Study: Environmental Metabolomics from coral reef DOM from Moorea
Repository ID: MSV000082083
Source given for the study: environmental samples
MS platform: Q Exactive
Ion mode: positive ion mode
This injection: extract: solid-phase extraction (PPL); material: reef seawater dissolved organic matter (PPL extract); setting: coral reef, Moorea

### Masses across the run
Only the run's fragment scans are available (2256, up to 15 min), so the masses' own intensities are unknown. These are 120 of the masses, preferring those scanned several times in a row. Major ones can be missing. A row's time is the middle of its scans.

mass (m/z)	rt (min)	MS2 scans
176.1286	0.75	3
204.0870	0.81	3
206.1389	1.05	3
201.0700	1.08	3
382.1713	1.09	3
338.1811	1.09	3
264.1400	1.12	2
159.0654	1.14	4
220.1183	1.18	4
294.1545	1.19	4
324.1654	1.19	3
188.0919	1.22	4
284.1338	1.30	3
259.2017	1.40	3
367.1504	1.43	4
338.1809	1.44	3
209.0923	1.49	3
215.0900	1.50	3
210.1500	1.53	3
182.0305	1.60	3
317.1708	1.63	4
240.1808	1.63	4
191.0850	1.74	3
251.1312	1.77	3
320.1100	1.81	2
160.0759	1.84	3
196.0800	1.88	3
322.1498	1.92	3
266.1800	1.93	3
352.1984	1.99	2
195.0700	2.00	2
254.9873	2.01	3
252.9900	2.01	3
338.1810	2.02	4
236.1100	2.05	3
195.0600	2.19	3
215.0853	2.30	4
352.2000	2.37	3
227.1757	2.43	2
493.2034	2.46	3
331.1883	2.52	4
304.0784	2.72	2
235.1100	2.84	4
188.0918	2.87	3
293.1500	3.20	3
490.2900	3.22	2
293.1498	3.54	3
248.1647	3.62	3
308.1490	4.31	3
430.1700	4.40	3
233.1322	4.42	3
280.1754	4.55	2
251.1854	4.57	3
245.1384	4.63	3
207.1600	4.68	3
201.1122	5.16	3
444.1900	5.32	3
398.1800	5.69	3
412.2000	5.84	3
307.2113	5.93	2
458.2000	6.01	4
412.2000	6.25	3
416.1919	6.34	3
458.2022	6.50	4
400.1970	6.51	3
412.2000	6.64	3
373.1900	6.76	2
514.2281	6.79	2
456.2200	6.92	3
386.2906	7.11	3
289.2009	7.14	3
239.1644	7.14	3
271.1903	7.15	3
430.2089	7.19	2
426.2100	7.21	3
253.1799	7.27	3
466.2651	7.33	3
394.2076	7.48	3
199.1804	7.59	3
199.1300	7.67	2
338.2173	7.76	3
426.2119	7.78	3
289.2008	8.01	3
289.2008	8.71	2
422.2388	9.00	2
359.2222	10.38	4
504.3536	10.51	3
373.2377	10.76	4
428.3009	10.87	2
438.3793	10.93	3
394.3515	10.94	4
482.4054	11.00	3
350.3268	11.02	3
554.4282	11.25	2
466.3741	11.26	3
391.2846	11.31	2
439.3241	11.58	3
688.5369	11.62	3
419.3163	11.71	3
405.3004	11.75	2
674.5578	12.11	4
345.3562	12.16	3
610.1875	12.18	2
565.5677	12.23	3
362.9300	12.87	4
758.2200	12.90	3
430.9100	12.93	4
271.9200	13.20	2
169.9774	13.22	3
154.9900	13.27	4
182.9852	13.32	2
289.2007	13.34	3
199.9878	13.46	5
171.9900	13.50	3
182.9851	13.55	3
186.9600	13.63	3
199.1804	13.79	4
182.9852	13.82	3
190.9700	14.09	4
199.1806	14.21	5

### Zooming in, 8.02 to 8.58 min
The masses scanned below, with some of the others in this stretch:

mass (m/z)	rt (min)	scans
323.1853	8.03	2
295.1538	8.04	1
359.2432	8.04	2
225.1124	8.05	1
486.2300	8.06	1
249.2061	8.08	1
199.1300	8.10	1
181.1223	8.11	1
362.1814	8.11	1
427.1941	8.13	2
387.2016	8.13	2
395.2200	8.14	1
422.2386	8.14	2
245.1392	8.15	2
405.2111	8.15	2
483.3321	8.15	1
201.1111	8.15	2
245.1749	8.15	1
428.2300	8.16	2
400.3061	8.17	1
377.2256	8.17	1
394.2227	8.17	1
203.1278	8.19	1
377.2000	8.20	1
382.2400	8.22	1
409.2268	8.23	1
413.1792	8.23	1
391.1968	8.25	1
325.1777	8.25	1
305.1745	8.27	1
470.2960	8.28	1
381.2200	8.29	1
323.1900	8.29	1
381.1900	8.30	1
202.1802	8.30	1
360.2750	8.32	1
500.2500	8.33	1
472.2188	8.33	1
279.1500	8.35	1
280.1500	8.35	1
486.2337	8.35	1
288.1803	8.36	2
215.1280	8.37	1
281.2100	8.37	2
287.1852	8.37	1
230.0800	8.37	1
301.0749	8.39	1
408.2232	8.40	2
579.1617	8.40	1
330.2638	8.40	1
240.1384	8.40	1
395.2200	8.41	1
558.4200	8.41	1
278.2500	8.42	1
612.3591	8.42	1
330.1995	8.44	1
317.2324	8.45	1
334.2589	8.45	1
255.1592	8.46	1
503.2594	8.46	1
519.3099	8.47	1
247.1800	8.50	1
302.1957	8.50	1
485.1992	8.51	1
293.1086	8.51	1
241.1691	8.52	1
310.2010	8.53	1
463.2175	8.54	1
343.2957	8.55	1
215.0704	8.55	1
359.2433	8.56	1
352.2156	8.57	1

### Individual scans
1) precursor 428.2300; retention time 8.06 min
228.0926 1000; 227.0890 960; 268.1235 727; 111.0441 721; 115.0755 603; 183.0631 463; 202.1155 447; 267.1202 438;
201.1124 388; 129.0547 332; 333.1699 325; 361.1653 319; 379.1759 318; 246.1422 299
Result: Likely formula C21H30O8 ([M+NH4]+, ion C21H34NO8+). A better scan would help confirm this. Confidence 0.82.

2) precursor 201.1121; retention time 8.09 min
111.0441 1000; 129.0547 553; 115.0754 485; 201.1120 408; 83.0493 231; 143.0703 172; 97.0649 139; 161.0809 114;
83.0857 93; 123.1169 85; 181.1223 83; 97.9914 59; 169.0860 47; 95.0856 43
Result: Composition C10H17O4+; not identified further. Confidence 1.00.

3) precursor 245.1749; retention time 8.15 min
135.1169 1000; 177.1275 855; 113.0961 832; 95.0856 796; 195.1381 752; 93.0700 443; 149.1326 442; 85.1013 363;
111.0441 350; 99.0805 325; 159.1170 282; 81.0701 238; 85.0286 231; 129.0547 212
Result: Likely formula C13H24O4 ([M+H]+, ion C13H25O4+). Confidence 0.97.

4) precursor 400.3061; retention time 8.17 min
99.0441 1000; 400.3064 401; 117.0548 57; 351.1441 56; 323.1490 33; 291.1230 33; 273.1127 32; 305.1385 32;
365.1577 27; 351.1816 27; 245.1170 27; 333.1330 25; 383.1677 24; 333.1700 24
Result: Composition C22H42NO5+; not identified further. Confidence 0.96.

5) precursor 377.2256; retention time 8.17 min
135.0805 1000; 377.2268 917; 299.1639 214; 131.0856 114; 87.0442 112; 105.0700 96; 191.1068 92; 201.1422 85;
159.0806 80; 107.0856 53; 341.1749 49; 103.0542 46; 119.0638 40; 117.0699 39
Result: Fragments with one fitting formula: 135.0805 C9H11O+, 131.0856 C10H11+, 107.0856 C8H11+, 105.0700 C8H9+, 87.0442 C4H7O2+.

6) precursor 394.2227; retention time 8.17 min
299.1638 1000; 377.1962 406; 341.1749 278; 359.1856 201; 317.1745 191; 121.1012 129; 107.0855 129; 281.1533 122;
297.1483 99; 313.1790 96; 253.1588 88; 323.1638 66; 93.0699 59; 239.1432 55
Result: Likely formula C21H28O6 ([M+NH4]+, ion C21H32NO6+). Confidence 1.00.

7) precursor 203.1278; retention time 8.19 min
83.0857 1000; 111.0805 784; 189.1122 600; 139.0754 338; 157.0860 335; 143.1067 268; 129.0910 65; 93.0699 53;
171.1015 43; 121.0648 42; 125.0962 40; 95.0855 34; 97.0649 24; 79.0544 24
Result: Likely formula C10H18O4 ([M+H]+, ion C10H19O4+). Confidence 0.99. Class: Fatty Acyls.
Structure candidates for C10H18O4 [M+H]+, most likely first:
8-ethoxy-8-oxooctanoic acid, CCOC(=O)CCCCCCC(=O)O 0.18
Dimethyl suberate, COC(=O)CCCCCCC(=O)OC 0.13
Sebacic acid, O=C(O)CCCCCCCCC(=O)O 0.09
COC(=O)CCCCCCCC(=O)O 0.08
none of these 0.52

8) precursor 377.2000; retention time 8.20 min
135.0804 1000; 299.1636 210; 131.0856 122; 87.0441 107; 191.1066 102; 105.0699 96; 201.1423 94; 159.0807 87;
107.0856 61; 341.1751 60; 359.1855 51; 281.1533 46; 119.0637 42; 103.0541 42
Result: Fragments with one fitting formula: 135.0804 C9H11O+, 131.0856 C10H11+, 107.0856 C8H11+, 105.0699 C8H9+, 87.0441 C4H7O2+. Candidate ion formulas, none certain: C20H30N2O3P+, score 0.30; C19H29N4O2S+, score 0.08.

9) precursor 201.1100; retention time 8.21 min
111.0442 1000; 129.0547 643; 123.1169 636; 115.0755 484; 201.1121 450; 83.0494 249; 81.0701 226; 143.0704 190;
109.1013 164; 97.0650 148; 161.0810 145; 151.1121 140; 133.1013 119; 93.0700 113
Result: Likely formula C10H16O4 ([M+H]+, ion C10H17O4+). Confidence 0.79.

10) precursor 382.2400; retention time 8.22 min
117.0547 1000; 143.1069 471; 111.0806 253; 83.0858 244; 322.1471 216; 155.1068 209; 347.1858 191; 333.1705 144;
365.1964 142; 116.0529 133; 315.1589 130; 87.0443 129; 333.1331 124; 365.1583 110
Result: Fragments with one fitting formula: 155.1068 C9H15O2+, 143.1069 C8H15O2+, 117.0547 C5H9O3+, 111.0806 C7H11O+, 83.0858 C6H11+.

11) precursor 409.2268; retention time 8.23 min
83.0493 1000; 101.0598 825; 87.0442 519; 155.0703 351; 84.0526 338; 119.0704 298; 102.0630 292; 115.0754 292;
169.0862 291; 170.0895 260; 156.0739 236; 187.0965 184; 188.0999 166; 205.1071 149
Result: Fragments with one fitting formula: 155.0703 C8H11O3+, 119.0704 C5H11O3+, 101.0598 C5H9O2+, 87.0442 C4H7O2+, 83.0493 C5H7O+.

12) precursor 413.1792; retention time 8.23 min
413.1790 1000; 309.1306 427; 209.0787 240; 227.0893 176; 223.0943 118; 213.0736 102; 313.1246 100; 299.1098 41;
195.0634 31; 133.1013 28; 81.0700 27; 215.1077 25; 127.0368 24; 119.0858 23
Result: Likely formula C18H30O9 ([M+Na]+, ion C18H30NaO9+). Confidence 0.86.

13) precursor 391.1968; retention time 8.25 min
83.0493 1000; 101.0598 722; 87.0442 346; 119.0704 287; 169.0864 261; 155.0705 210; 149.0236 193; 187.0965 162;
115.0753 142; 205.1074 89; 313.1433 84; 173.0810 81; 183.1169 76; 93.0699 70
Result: Comes out with scan 12, and the two masses fit one molecule, C18H30O9, as [M+Na]+ there and [M+H]+ here. The ion is then C18H31O9+.

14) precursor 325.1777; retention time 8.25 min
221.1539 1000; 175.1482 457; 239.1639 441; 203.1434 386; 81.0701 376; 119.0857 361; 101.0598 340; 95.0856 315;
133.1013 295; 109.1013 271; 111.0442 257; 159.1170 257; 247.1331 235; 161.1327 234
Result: Best ion formula, uncertain: C14H30O6P+. This ion alone may not settle the call. Confidence 0.70.

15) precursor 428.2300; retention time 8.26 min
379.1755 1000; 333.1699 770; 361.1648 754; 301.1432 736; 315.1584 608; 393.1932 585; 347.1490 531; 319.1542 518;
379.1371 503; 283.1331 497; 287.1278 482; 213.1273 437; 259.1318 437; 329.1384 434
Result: Likely formula C21H30O8 ([M+NH4]+, ion C21H34NO8+). Confidence 0.96.

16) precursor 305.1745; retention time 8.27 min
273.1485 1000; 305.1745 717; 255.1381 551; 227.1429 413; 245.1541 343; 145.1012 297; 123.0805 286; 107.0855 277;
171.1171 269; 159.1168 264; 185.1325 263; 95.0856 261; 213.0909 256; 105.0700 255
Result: Composition C18H25O4+; not identified further. Confidence 1.00.

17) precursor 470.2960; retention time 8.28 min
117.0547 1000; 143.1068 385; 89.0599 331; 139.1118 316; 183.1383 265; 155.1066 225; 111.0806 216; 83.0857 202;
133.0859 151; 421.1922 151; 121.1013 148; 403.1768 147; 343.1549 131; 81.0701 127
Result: Likely formula C21H40O10 ([M+NH4]+, ion C21H44NO10+). Confidence 0.96.

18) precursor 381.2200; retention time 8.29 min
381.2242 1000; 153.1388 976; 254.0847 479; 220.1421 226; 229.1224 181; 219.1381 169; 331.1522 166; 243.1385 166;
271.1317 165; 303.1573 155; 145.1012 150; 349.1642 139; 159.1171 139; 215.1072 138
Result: Fragments with one fitting formula: 159.1171 C12H15+, 153.1388 C9H17N2+, 145.1012 C11H13+.

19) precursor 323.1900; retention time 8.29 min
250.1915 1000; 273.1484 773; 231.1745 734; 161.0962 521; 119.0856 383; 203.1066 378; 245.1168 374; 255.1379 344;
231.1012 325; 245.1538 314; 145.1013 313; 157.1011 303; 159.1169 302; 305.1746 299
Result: Fragments with one fitting formula: 159.1169 C12H15+, 157.1011 C12H13+, 145.1013 C11H13+, 119.0856 C9H11+.

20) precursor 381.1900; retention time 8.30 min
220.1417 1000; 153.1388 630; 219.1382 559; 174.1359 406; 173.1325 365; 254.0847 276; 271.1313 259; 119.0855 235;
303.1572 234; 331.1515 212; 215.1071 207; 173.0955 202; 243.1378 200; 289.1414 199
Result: Losses from the precursor: C6H10O5 to 219.1382. Likely formula C20H28O7 ([M+H]+, ion C20H29O7+). A better scan would help confirm this. Confidence 0.84.

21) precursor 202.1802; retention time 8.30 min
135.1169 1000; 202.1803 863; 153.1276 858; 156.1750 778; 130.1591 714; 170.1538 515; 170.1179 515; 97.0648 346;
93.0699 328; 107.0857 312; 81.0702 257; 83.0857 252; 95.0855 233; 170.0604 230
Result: Likely formula C11H23NO2 ([M+H]+, ion C11H24NO2+). Confidence 0.71.

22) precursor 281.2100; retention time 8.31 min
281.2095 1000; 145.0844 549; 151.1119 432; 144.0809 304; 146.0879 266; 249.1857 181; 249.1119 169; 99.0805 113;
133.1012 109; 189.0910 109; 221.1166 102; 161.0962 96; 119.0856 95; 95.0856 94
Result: Fragments with one fitting formula: 151.1119 C10H15O+, 133.1012 C10H13+, 119.0856 C9H11+, 99.0805 C6H11O+, 95.0856 C7H11+.

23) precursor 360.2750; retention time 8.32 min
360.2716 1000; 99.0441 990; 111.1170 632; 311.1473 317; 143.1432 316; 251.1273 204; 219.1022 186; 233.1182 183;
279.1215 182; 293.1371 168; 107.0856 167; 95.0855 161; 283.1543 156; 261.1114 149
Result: Fragments with one fitting formula: 143.1432 C9H19O+, 111.1170 C8H15+, 107.0856 C8H11+, 99.0441 C5H7O2+, 95.0855 C7H11+.

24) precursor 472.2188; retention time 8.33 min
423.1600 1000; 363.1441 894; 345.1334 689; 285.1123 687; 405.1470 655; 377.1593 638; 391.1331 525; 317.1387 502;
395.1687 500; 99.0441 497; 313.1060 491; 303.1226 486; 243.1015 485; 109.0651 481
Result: Likely formula C22H30O10 ([M+NH4]+, ion C22H34NO10+). Confidence 0.89.

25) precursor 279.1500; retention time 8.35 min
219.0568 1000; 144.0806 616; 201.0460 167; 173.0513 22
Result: Composition C18H19N2O+; not identified further.

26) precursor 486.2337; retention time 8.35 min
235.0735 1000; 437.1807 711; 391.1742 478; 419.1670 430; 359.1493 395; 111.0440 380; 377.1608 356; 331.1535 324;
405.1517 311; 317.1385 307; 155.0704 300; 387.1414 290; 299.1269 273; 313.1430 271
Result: Likely formula C23H32O10 ([M+NH4]+, ion C23H36NO10+). A better scan would help confirm this. Confidence 0.92.

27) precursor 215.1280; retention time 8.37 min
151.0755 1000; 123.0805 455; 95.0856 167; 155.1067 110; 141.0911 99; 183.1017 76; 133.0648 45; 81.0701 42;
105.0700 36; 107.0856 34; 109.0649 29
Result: Likely formula C11H18O4 ([M+H]+, ion C11H19O4+). Confidence 0.94. Class: Fatty Acyls.
Structure candidates for C11H18O4 [M+H]+, most likely first:
COC(=O)CCC=CCCCC(=O)OC (in silico) 0.11
dimethyl 2-(4-methylpent-4-enyl)propanedioate, C=C(C)CCCC(C(=O)OC)C(=O)OC 0.09
dimethyl (Z)-3-methyloct-2-enedioate, COC(=O)C=C(C)CCCCC(=O)OC 0.04
none of these 0.76

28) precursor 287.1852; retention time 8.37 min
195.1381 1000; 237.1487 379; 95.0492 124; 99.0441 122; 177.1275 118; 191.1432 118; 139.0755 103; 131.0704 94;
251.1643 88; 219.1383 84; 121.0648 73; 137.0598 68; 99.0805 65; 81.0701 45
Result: Best ion formula, uncertain: C15H27O5+. Confidence 0.75.

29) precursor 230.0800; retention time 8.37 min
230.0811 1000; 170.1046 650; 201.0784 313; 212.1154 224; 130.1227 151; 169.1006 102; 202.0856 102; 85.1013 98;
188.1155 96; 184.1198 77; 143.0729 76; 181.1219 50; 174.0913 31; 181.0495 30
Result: Losses from the precursor: CO to 202.0856.

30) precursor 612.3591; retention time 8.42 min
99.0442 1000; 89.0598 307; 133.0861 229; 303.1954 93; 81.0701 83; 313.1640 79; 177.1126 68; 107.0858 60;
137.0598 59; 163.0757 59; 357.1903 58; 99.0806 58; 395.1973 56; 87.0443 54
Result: Likely formula C28H50O13 ([M+NH4]+, ion C28H54NO13+). Confidence 0.94.

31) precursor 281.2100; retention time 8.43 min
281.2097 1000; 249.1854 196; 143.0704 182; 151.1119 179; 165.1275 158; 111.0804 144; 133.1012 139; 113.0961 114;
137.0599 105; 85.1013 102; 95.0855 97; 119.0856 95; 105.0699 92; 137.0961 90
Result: Likely formula C17H28O3 ([M+H]+, ion C17H29O3+). Confidence 0.86.

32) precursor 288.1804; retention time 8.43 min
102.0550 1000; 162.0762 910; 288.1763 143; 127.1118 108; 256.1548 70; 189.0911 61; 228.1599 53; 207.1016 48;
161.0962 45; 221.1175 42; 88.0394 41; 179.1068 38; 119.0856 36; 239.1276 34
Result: Likely formula C14H25NO5 ([M+H]+, ion C14H26NO5+). Confidence 0.97. Class: Carboxylic acids and derivatives.

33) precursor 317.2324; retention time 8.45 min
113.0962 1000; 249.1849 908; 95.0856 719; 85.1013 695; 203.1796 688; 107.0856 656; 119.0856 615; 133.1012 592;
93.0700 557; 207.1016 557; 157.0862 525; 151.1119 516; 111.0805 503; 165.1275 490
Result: Likely formula C17H32O5 ([M+H]+, ion C17H33O5+). Confidence 0.95.

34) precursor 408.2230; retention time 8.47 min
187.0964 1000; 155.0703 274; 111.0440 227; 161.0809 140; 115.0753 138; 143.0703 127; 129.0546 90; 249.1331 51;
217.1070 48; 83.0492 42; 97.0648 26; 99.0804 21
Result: Likely formula C18H30O9 ([M+NH4]+, ion C18H34NO9+). Confidence 0.99. Class: Carboxylic acids and derivatives.
Structure candidates for C18H30O9 [M+NH4]+, most likely first:
COC(=O)CCCCC(=O)OCCOCCOC(=O)CCCCC(=O)OC (in silico) 0.16
CCCC(C(=O)OC)C(=O)OCCOCCOC(=O)C(CCC)C(=O)OC 0.05
COC(=O)C(C(=O)OCCOCCOC(=O)C(C(=O)OC)C(C)C)C(C)C 0.05
none of these 0.74

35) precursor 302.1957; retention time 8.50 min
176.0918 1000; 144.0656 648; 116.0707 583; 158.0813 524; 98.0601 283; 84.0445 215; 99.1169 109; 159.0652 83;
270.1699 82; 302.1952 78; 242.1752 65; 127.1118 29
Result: [M+H]+ of C15H27NO5: Glu-C10:0, CCCCCCCCCC(=O)NC(CCC(=O)O)C(=O)O, or an isomer much like it. Confidence 0.90. Class: Carboxylic acids and derivatives.

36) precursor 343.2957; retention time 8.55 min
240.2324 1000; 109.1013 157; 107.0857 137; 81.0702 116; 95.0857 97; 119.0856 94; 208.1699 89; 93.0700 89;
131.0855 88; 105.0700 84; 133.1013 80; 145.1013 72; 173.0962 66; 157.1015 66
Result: Composition C19H39N2O3+; not identified further. Confidence 1.00.

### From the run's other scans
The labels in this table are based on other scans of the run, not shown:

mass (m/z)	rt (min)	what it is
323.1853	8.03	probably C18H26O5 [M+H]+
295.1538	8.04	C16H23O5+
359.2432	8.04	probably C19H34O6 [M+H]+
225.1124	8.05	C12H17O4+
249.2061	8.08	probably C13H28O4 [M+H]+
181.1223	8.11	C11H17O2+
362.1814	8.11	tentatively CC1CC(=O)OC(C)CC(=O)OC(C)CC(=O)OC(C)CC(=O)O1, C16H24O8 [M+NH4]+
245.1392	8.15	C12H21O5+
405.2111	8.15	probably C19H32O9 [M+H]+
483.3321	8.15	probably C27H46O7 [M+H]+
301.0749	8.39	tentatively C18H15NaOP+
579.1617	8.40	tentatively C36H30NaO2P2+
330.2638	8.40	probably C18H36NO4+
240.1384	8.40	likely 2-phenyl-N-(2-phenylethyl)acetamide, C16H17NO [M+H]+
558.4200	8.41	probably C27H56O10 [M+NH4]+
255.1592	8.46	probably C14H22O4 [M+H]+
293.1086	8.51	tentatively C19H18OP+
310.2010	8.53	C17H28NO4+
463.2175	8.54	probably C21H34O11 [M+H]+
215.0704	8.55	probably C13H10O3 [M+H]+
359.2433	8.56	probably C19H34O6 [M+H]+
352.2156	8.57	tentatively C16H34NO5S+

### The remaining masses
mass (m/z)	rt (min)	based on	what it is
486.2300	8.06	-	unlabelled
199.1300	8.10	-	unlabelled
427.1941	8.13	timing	probably [M+Na]+ of the molecule that gives 405.2111 (C19H32O9)
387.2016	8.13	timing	probably [M+H-H2O]+ of the molecule that gives 405.2111 (C19H32O9)
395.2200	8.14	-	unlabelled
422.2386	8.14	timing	probably [M+NH4]+ of the molecule that gives 405.2111 (C19H32O9)
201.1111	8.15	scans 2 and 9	probably C10H16O4 [M+H]+
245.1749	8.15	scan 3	probably C13H24O4 [M+H]+
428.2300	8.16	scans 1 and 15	probably C21H30O8 [M+NH4]+
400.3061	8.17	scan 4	C22H42NO5+
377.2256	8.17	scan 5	unlabelled
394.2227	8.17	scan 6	probably C21H28O6 [M+NH4]+
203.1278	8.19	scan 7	probably C10H18O4 [M+H]+
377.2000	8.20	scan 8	unlabelled
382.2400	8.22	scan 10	unlabelled
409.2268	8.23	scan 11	unlabelled
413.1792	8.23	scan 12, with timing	probably [M+Na]+ of the molecule that gives 391.1968 (C18H30O9)
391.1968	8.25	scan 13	probably C18H30O9 [M+H]+
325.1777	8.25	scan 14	tentatively C14H30O6P+
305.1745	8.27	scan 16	C18H25O4+
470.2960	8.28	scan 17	probably C21H40O10 [M+NH4]+
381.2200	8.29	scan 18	unlabelled
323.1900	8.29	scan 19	unlabelled
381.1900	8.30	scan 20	probably C20H28O7 [M+H]+
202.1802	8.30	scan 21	probably C11H23NO2 [M+H]+
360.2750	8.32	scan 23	unlabelled
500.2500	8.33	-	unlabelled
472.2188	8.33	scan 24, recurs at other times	probably C22H30O10 [M+NH4]+ (perhaps background, or a peak's tail)
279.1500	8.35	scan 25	probably C18H19N2O+
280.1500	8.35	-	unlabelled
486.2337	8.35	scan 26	probably C23H32O10 [M+NH4]+
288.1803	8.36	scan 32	probably C14H25NO5 [M+H]+
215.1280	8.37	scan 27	probably C11H18O4 [M+H]+
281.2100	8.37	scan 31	probably C17H28O3 [M+H]+
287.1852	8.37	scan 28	tentatively C15H27O5+
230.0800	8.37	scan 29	unlabelled
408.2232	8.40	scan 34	probably C18H30O9 [M+NH4]+
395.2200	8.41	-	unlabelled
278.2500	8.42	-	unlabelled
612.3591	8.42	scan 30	probably C28H50O13 [M+NH4]+
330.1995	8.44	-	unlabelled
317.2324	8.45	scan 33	probably C17H32O5 [M+H]+
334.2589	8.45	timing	probably [M+NH4]+ of the molecule that gives 317.2324 (C17H32O5)
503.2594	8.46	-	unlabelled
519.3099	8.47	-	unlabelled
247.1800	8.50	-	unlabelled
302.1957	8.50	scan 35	Glu-C10:0 or an isomer, C15H27NO5 [M+H]+
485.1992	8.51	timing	probably [M+Na]+ of the molecule that gives 463.2175 (C21H34O11)
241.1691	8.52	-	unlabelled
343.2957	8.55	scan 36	C19H39N2O3+

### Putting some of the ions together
- At 8.15 min, 4 masses probably come from one molecule, C19H32O9: 405.2111 [M+H]+, 427.1941 [M+Na]+, 422.2386 [M+NH4]+ and 387.2016 [M+H-H2O]+.
- At 8.25 min, 2 masses probably come from one molecule, C18H30O9: 391.1968 [M+H]+ and 413.1792 [M+Na]+.
- At 8.45 min, 2 masses probably come from one molecule, C17H32O5: 317.2324 [M+H]+ and 334.2589 [M+NH4]+.
- At 8.54 min, 2 masses probably come from one molecule, C21H34O11: 463.2175 [M+H]+ and 485.1992 [M+Na]+.